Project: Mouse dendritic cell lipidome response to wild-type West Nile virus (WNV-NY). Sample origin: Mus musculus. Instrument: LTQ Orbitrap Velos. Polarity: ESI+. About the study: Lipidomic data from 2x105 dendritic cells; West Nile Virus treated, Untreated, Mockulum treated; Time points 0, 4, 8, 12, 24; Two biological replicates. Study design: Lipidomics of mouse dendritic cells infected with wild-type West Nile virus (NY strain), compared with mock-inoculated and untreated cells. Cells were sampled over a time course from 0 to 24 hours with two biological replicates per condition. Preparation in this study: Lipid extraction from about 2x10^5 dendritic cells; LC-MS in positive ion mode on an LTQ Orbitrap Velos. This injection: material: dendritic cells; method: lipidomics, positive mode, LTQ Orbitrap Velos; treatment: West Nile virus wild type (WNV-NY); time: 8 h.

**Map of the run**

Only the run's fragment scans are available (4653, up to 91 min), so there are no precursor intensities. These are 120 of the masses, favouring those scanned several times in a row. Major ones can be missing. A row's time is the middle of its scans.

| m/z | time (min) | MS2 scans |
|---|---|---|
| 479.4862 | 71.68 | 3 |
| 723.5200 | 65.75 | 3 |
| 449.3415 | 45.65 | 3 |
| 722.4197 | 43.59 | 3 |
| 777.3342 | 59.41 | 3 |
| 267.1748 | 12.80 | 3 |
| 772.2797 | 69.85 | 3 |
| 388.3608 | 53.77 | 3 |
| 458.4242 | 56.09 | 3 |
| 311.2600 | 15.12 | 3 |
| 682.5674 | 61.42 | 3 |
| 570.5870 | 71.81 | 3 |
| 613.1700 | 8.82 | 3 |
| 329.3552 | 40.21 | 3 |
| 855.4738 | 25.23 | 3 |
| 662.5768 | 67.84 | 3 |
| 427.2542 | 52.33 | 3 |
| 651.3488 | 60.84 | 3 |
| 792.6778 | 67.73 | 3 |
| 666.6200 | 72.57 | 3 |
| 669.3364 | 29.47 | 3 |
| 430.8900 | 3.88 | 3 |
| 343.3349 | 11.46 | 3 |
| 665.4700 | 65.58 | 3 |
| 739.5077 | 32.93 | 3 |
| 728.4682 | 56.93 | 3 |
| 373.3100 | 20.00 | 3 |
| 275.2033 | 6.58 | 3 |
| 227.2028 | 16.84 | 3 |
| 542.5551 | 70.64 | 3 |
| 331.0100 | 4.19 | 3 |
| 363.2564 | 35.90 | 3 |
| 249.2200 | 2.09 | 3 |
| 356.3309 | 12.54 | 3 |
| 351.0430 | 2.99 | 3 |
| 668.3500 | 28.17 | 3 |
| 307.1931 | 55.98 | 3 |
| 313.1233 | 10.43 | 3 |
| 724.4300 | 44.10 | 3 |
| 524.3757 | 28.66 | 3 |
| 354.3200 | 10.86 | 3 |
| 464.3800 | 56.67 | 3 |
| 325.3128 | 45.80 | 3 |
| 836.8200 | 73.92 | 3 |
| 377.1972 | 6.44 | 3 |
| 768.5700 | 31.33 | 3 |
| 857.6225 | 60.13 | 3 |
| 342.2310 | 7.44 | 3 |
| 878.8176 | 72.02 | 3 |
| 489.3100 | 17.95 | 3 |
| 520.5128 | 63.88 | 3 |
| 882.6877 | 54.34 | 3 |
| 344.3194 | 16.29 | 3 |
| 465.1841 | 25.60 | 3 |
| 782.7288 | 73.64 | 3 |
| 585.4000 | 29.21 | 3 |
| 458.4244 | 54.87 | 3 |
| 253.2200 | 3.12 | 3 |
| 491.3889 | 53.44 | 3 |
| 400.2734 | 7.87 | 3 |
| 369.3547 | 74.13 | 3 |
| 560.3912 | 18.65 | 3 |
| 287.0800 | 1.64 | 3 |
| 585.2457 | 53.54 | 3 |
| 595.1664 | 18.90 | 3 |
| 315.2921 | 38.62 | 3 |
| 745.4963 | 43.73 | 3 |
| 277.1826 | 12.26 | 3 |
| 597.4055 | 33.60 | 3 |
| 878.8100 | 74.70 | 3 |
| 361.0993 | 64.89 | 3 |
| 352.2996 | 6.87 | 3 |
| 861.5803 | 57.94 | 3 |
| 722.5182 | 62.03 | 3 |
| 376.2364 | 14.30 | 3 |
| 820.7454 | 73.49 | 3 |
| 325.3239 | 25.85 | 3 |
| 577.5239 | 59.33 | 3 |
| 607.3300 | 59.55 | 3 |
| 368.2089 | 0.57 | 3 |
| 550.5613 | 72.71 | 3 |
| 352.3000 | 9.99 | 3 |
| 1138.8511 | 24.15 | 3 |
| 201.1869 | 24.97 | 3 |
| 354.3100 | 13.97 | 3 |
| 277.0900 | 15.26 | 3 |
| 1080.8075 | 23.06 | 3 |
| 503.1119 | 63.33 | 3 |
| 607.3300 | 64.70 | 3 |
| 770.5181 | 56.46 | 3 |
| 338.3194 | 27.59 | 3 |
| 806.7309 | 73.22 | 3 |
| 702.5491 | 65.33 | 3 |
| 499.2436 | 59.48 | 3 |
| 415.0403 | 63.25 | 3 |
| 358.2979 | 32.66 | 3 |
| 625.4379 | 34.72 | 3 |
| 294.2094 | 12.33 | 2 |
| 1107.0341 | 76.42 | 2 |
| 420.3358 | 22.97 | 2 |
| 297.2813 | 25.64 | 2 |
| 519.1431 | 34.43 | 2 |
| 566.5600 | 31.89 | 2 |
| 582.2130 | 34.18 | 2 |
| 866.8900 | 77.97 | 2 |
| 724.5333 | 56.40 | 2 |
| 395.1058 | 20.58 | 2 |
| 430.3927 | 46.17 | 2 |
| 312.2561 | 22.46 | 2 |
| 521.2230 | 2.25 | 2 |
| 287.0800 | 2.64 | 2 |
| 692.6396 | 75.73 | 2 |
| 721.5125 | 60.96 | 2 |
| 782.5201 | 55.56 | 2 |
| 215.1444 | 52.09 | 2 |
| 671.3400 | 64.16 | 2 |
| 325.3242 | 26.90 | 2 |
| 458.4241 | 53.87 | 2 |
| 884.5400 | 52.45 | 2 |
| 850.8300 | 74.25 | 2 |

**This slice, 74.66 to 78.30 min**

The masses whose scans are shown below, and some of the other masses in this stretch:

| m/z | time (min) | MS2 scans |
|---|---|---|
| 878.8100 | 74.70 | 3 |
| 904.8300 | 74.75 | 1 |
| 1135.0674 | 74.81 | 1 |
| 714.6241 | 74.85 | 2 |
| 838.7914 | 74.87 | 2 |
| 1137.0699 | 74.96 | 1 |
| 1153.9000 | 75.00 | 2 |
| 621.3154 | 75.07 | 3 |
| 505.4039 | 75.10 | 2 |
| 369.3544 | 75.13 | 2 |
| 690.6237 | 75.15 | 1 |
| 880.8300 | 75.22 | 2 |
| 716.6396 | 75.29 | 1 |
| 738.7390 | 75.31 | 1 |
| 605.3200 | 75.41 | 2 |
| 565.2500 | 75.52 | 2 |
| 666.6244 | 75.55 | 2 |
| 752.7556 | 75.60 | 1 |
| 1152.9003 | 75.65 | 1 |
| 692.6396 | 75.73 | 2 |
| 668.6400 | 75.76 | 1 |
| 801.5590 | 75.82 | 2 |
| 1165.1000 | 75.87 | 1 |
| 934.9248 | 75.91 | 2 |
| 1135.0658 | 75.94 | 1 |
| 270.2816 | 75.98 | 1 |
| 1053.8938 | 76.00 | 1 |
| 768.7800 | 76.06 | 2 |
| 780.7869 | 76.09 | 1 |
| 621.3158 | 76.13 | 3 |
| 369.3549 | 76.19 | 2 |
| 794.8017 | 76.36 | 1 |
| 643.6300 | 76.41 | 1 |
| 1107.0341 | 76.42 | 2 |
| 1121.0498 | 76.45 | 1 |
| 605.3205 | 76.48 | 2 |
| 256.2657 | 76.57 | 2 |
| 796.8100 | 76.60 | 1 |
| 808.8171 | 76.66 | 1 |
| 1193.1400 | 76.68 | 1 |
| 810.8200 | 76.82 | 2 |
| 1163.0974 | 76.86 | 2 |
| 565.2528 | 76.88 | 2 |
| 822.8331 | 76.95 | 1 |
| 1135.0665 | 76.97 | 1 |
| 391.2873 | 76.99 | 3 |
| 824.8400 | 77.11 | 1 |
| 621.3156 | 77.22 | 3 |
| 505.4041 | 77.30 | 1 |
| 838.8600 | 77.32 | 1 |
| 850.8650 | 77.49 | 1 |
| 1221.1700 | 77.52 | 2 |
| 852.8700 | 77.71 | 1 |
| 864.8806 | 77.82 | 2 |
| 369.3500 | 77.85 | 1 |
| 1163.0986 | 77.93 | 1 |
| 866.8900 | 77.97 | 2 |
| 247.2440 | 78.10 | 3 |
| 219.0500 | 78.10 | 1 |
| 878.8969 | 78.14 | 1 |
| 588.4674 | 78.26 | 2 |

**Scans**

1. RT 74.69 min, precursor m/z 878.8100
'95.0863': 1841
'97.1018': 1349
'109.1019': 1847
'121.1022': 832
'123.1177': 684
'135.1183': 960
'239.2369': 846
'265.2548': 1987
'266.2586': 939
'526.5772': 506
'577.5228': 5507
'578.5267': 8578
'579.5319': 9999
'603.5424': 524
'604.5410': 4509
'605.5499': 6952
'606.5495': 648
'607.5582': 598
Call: Small ions: 135.1183 C10H15+, 123.1177 C9H15+, 121.1022 C9H13+, 109.1019 C8H13+, 97.1018 C7H13+, 95.0863 C7H11+.

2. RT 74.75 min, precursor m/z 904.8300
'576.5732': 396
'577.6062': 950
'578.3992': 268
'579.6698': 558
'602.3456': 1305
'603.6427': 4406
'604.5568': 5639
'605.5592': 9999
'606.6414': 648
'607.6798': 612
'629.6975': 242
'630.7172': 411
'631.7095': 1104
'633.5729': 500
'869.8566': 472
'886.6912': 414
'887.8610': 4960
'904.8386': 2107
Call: Composition C57H108NO6+; not identified further. What was isolated is the M+2 isotope of that ion.

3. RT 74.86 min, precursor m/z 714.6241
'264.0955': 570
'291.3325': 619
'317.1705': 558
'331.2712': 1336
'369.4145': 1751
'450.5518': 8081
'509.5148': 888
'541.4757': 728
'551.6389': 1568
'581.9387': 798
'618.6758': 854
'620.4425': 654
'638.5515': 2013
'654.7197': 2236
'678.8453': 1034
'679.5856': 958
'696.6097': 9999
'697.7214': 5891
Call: Best ion formula, uncertain: C49H80NO2+.

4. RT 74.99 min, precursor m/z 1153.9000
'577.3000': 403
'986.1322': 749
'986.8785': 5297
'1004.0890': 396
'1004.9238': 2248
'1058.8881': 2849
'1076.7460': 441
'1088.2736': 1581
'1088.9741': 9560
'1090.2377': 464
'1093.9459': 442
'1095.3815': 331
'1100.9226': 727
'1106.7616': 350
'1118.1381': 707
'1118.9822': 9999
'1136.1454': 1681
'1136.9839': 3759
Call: Best ion formula, uncertain: C69H122N2O9P+. Some main peaks are unassigned, so the spectrum may be mixed.

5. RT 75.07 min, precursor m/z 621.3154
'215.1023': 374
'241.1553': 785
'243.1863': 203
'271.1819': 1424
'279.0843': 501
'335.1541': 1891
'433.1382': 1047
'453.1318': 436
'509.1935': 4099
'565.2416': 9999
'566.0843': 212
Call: Composition C33H51O7P2+; not identified further. A better scan would help confirm this. Some main peaks are unassigned, so the spectrum may be mixed.

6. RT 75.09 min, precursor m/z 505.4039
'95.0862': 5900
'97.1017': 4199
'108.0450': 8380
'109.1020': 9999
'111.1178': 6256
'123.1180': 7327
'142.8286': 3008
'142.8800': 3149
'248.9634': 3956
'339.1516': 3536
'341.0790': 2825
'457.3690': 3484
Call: Best ion formula, uncertain: C30H53N2O4+. A better scan would help confirm this. (p = 0.74).
Annotated peaks: 123.1180: C9H15+ | 111.1178: C8H15+ | 109.1020: C8H13+ | 108.0450: C6H6NO+ | 97.1017: C7H13+ | 95.0862: C7H11+

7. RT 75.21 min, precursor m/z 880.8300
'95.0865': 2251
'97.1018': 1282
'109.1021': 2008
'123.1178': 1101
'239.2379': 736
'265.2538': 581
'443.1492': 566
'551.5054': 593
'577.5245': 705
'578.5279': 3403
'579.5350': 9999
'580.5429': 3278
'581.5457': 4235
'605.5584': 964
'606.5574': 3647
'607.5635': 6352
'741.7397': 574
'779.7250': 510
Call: Best ion formula, uncertain: C55H108NO6+. What was isolated is the M+2 isotope of that ion.

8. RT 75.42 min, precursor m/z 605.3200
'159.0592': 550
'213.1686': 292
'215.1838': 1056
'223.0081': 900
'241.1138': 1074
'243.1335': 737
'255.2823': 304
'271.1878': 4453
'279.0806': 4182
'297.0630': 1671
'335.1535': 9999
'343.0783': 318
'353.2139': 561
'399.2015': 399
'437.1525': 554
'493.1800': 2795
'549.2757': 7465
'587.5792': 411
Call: Composition C33H51O6P2+; not identified further. A better scan would help confirm this.

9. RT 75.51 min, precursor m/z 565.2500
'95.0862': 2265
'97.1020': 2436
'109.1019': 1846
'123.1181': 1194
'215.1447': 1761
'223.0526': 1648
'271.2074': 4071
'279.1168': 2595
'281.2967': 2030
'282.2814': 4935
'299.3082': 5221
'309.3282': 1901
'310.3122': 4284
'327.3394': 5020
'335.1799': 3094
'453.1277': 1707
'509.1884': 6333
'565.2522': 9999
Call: Small ions: 123.1181 C9H15+, 109.1019 C8H13+, 97.1020 C7H13+, 95.0862 C7H11+.

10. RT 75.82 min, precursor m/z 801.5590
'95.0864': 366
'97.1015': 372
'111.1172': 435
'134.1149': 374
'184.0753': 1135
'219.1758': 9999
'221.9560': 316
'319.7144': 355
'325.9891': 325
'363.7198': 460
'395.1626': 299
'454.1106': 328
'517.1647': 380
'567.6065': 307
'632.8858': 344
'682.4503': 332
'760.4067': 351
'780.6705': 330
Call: [M+NH4]+ of C48H69N3O6; best candidate, uncertain: Irganox 3114, CC(C)(C)c1cc(Cn2c(=O)n(Cc3cc(C(C)(C)C)c(O)c(C(C)(C)C)c3)c(=O)n(Cc3cc(C(C)(C)C)c(O)c(C(C)(C)C)c3)c2=O)cc(C(C)(C)C)c1O. (p = 0.52).
Structure candidates for C48H69N3O6 [M+NH4]+, most likely first: 52% Irganox 3114, CC(C)(C)c1cc(Cn2c(=O)n(Cc3cc(C(C)(C)C)c(O)c(C(C)(C)C)c3)c(=O)n(Cc3cc(C(C)(C)C)c(O)c(C(C)(C)C)c3)c2=O)cc(C(C)(C)C)c1O | 4% CC(C)Cc1cc(Cn2c(=O)n(Cc3cc(CC(C)C)c(O)c(C(C)(C)C)c3)c(=O)n(Cc3cc(CC(C)C)c(O)c(C(C)(C)C)c3)c2=O)cc(C(C)(C)C)c1O | 44% something else
Annotated peaks: 219.1758: C15H23O+ | 111.1172: C8H15+

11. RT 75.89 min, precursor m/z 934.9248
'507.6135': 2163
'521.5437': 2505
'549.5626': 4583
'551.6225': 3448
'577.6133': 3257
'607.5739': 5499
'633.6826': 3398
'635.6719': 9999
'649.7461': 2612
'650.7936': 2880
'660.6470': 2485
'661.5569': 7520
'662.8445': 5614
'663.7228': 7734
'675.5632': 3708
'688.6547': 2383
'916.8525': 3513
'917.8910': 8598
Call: Best ion formula, uncertain: C60H120NO5+.

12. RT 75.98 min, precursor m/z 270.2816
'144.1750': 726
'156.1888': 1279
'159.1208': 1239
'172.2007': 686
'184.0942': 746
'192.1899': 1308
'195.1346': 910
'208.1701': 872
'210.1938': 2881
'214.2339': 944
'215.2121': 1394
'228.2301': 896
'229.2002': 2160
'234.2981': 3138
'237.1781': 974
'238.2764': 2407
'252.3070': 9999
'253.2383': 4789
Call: Best ion formula, uncertain: C17H36NO+.

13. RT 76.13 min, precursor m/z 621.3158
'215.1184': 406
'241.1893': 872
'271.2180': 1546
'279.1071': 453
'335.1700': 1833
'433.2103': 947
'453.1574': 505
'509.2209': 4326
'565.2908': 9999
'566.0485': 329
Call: C33H51O7P2+; most likely C33H50O7P2 as [M+H]+. No structure assigned. A better scan would help confirm this. (p = 0.89).
Structure candidates for C33H50O7P2 [M+H]+, most likely first: 29% CC(C)(C)c1ccc(OP2OCC3(CO2)COP(=O)(Oc2ccc(C(C)(C)C)cc2C(C)(C)C)OC3)c(C(C)(C)C)c1 | 3% CC(C)(C)c1ccc(OP2(=O)OCC3(CO2)COP(=O)(c2ccc(C(C)(C)C)cc2C(C)(C)C)OC3)c(C(C)(C)C)c1 (in silico) | 68% something else
Annotated peaks: 565.2908: C30H47O6P2+ (C3H4O lost) | 433.2103: C24H35O3P2+

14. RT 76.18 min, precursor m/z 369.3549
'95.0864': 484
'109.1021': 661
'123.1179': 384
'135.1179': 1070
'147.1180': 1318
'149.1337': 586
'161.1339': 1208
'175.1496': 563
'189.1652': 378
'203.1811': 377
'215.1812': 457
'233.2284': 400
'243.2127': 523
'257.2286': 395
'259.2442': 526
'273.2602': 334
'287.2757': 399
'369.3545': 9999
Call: Composition C27H45+; not identified further. (p = 1.00). Class: Steroids and steroid derivatives.
Annotated peaks: 369.3545: C27H45+ (precursor) | 287.2757: C21H35+ (C6H10 lost) | 273.2602: C20H33+ (C7H12 lost) | 259.2442: C19H31+ | 257.2286: C19H29+ | 243.2127: C18H27+ | 233.2284: C17H29+ | 215.1812: C16H23+ | 203.1811: C15H23+ | 189.1652: C14H21+ | 175.1496: C13H19+ | 161.1339: C12H17+ | 149.1337: C11H17+ | 147.1180: C11H15+ | 135.1179: C10H15+ | 123.1179: C9H15+ | 109.1021: C8H13+ | 95.0864: C7H11+

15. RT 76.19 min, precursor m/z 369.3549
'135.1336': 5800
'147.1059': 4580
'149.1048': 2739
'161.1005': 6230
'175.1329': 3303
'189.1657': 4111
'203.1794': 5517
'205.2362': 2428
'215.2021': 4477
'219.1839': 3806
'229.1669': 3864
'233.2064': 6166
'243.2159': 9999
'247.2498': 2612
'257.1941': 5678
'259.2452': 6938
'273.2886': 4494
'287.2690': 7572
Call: Composition C27H45+; not identified further. A better scan would help confirm this. Some main peaks are unassigned, so the spectrum may be mixed.

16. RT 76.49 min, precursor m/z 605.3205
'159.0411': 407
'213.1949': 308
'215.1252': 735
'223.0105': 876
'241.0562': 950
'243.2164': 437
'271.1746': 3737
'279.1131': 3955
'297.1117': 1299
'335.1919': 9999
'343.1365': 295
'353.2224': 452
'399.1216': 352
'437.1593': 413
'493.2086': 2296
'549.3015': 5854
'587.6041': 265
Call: Composition C33H51O6P2+; not identified further. A better scan would help confirm this.

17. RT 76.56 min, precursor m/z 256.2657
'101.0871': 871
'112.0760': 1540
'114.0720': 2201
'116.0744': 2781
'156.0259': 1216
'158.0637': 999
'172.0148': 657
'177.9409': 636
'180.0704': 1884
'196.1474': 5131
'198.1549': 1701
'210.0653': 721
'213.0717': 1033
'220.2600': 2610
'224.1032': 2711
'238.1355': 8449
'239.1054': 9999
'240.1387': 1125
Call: Best ion formula, uncertain: C16H34NO+. Some main peaks are unassigned, so the spectrum may be mixed.

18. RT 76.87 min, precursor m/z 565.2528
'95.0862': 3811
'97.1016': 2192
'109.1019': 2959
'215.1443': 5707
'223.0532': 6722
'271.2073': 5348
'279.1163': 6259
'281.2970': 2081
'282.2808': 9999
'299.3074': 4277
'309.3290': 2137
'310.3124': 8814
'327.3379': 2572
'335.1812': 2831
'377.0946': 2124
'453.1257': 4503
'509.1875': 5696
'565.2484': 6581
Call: Small ions: 109.1019 C8H13+, 97.1016 C7H13+, 95.0862 C7H11+.

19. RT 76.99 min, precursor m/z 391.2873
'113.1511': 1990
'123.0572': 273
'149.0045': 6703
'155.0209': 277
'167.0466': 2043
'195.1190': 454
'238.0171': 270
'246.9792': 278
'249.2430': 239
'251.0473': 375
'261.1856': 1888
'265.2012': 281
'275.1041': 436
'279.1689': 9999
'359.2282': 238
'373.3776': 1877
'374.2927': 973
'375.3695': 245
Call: Best ion formula, uncertain: C24H39O4+. Some main peaks are unassigned, so the spectrum may be mixed.

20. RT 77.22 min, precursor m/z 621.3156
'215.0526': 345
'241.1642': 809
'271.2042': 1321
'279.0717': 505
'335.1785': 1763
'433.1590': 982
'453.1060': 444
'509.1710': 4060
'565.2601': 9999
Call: Composition C33H51O7P2+; not identified further. A better scan would help confirm this.

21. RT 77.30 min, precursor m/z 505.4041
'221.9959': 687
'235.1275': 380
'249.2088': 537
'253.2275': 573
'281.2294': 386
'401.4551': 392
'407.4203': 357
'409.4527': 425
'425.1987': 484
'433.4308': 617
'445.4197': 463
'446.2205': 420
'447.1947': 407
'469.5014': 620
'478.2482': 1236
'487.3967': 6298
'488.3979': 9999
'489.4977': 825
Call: Best ion formula, uncertain: C30H53N2O4+.

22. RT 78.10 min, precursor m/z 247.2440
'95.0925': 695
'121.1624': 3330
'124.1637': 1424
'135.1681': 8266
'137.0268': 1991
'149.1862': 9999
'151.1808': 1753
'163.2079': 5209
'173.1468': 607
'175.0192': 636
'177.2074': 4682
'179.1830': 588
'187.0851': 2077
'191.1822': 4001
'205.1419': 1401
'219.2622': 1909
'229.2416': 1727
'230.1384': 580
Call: Composition C18H31+; not identified further. A better scan would help confirm this. Some main peaks are unassigned, so the spectrum may be mixed.

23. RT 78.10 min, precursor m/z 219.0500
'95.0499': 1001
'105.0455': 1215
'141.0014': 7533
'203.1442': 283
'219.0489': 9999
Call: C12H11O2S+; most likely C12H10O2S as [M+H]+. No structure assigned. (p = 0.98).
Structure candidates for C12H10O2S [M+H]+, most likely first: 44% Diphenylsulfone, O=S(=O)(c1ccccc1)c1ccccc1 | 56% something else
Annotated peaks: 219.0489: C12H11O2S+ (precursor) | 141.0014: C6H5O2S+ (C6H6 lost) | 95.0499: C6H7O+

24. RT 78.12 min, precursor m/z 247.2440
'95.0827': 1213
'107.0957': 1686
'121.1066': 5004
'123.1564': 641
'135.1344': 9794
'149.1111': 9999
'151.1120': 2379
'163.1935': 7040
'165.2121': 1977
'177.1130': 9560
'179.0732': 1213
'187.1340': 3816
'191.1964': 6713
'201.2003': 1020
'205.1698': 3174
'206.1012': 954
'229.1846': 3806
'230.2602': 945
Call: Composition C18H31+; not identified further. A better scan would help confirm this. Some main peaks are unassigned, so the spectrum may be mixed.

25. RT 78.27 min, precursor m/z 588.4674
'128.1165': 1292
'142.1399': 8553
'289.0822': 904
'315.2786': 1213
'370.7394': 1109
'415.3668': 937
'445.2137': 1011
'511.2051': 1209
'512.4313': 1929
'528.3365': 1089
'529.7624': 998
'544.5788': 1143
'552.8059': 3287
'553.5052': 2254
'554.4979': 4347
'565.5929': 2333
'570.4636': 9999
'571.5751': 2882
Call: Best ion formula, uncertain: C36H62NO5+.

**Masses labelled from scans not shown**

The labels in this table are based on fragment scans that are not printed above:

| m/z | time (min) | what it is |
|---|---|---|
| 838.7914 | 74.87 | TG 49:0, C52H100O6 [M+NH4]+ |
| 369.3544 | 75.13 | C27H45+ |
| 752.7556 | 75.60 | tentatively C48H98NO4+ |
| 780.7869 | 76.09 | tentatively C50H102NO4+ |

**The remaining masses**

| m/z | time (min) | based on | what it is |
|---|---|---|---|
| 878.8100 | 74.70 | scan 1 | unlabelled |
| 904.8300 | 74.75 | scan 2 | perhaps an isotope peak of C57H108NO6+ |
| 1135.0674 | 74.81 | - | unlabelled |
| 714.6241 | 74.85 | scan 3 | tentatively C49H80NO2+ |
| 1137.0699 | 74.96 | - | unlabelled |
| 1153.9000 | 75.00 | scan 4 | tentatively C69H122N2O9P+ (the spectrum may be mixed) |
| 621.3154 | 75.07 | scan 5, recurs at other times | probably C33H51O7P2+ (the spectrum may be mixed) (perhaps background, or a peak's tail) |
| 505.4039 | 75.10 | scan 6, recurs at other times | tentatively C30H53N2O4+ (perhaps background, or a peak's tail) |
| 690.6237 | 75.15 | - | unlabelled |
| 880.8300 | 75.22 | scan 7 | perhaps an isotope peak of C55H108NO6+ |
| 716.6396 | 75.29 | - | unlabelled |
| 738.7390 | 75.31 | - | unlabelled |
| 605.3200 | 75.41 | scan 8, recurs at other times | probably C33H51O6P2+ (perhaps background, or a peak's tail) |
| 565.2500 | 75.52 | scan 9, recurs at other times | unlabelled (perhaps background, or a peak's tail) |
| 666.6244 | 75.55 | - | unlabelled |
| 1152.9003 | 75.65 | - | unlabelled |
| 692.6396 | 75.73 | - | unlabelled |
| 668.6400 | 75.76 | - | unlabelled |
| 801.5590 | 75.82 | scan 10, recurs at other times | tentatively Irganox 3114, C48H69N3O6 [M+NH4]+, usually a lab contaminant (perhaps background, or a peak's tail) |
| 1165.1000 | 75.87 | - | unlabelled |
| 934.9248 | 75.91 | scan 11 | tentatively C60H120NO5+ |
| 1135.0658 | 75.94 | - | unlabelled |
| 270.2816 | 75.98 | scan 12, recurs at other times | tentatively C17H36NO+ (perhaps background, or a peak's tail) |
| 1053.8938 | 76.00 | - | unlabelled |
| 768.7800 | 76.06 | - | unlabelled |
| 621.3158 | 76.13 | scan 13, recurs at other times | probably C33H50O7P2 [M+H]+ (perhaps background, or a peak's tail) |
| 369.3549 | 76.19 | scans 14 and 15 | C27H45+ |
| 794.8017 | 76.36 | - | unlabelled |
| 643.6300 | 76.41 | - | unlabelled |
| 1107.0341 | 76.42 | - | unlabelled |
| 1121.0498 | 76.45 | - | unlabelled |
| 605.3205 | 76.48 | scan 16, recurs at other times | probably C33H51O6P2+ (perhaps background, or a peak's tail) |
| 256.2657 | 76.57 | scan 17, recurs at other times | tentatively C16H34NO+ (the spectrum may be mixed) (perhaps background, or a peak's tail) |
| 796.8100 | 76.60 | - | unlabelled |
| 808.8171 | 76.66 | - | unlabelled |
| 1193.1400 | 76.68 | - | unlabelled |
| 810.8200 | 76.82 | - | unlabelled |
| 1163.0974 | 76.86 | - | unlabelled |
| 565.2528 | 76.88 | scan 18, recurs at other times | unlabelled (perhaps background, or a peak's tail) |
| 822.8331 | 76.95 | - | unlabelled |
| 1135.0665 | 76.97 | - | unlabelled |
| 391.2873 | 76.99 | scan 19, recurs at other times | tentatively C24H39O4+ (the spectrum may be mixed) (perhaps background, or a peak's tail) |
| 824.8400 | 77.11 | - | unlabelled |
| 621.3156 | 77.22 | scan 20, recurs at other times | probably C33H51O7P2+ (perhaps background, or a peak's tail) |
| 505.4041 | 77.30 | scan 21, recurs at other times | tentatively C30H53N2O4+ (perhaps background, or a peak's tail) |
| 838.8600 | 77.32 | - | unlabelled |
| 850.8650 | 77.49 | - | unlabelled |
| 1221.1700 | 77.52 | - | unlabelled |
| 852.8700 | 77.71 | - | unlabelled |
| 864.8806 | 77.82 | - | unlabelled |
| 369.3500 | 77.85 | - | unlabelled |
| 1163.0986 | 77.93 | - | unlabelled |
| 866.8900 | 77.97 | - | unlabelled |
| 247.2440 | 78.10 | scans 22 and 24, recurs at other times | probably C18H31+ (the spectrum may be mixed) (perhaps background, or a peak's tail) |
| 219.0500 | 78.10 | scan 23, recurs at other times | probably C12H10O2S [M+H]+ (perhaps background, or a peak's tail) |
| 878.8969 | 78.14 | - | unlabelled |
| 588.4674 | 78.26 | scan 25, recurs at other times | tentatively C36H62NO5+ (perhaps background, or a peak's tail) |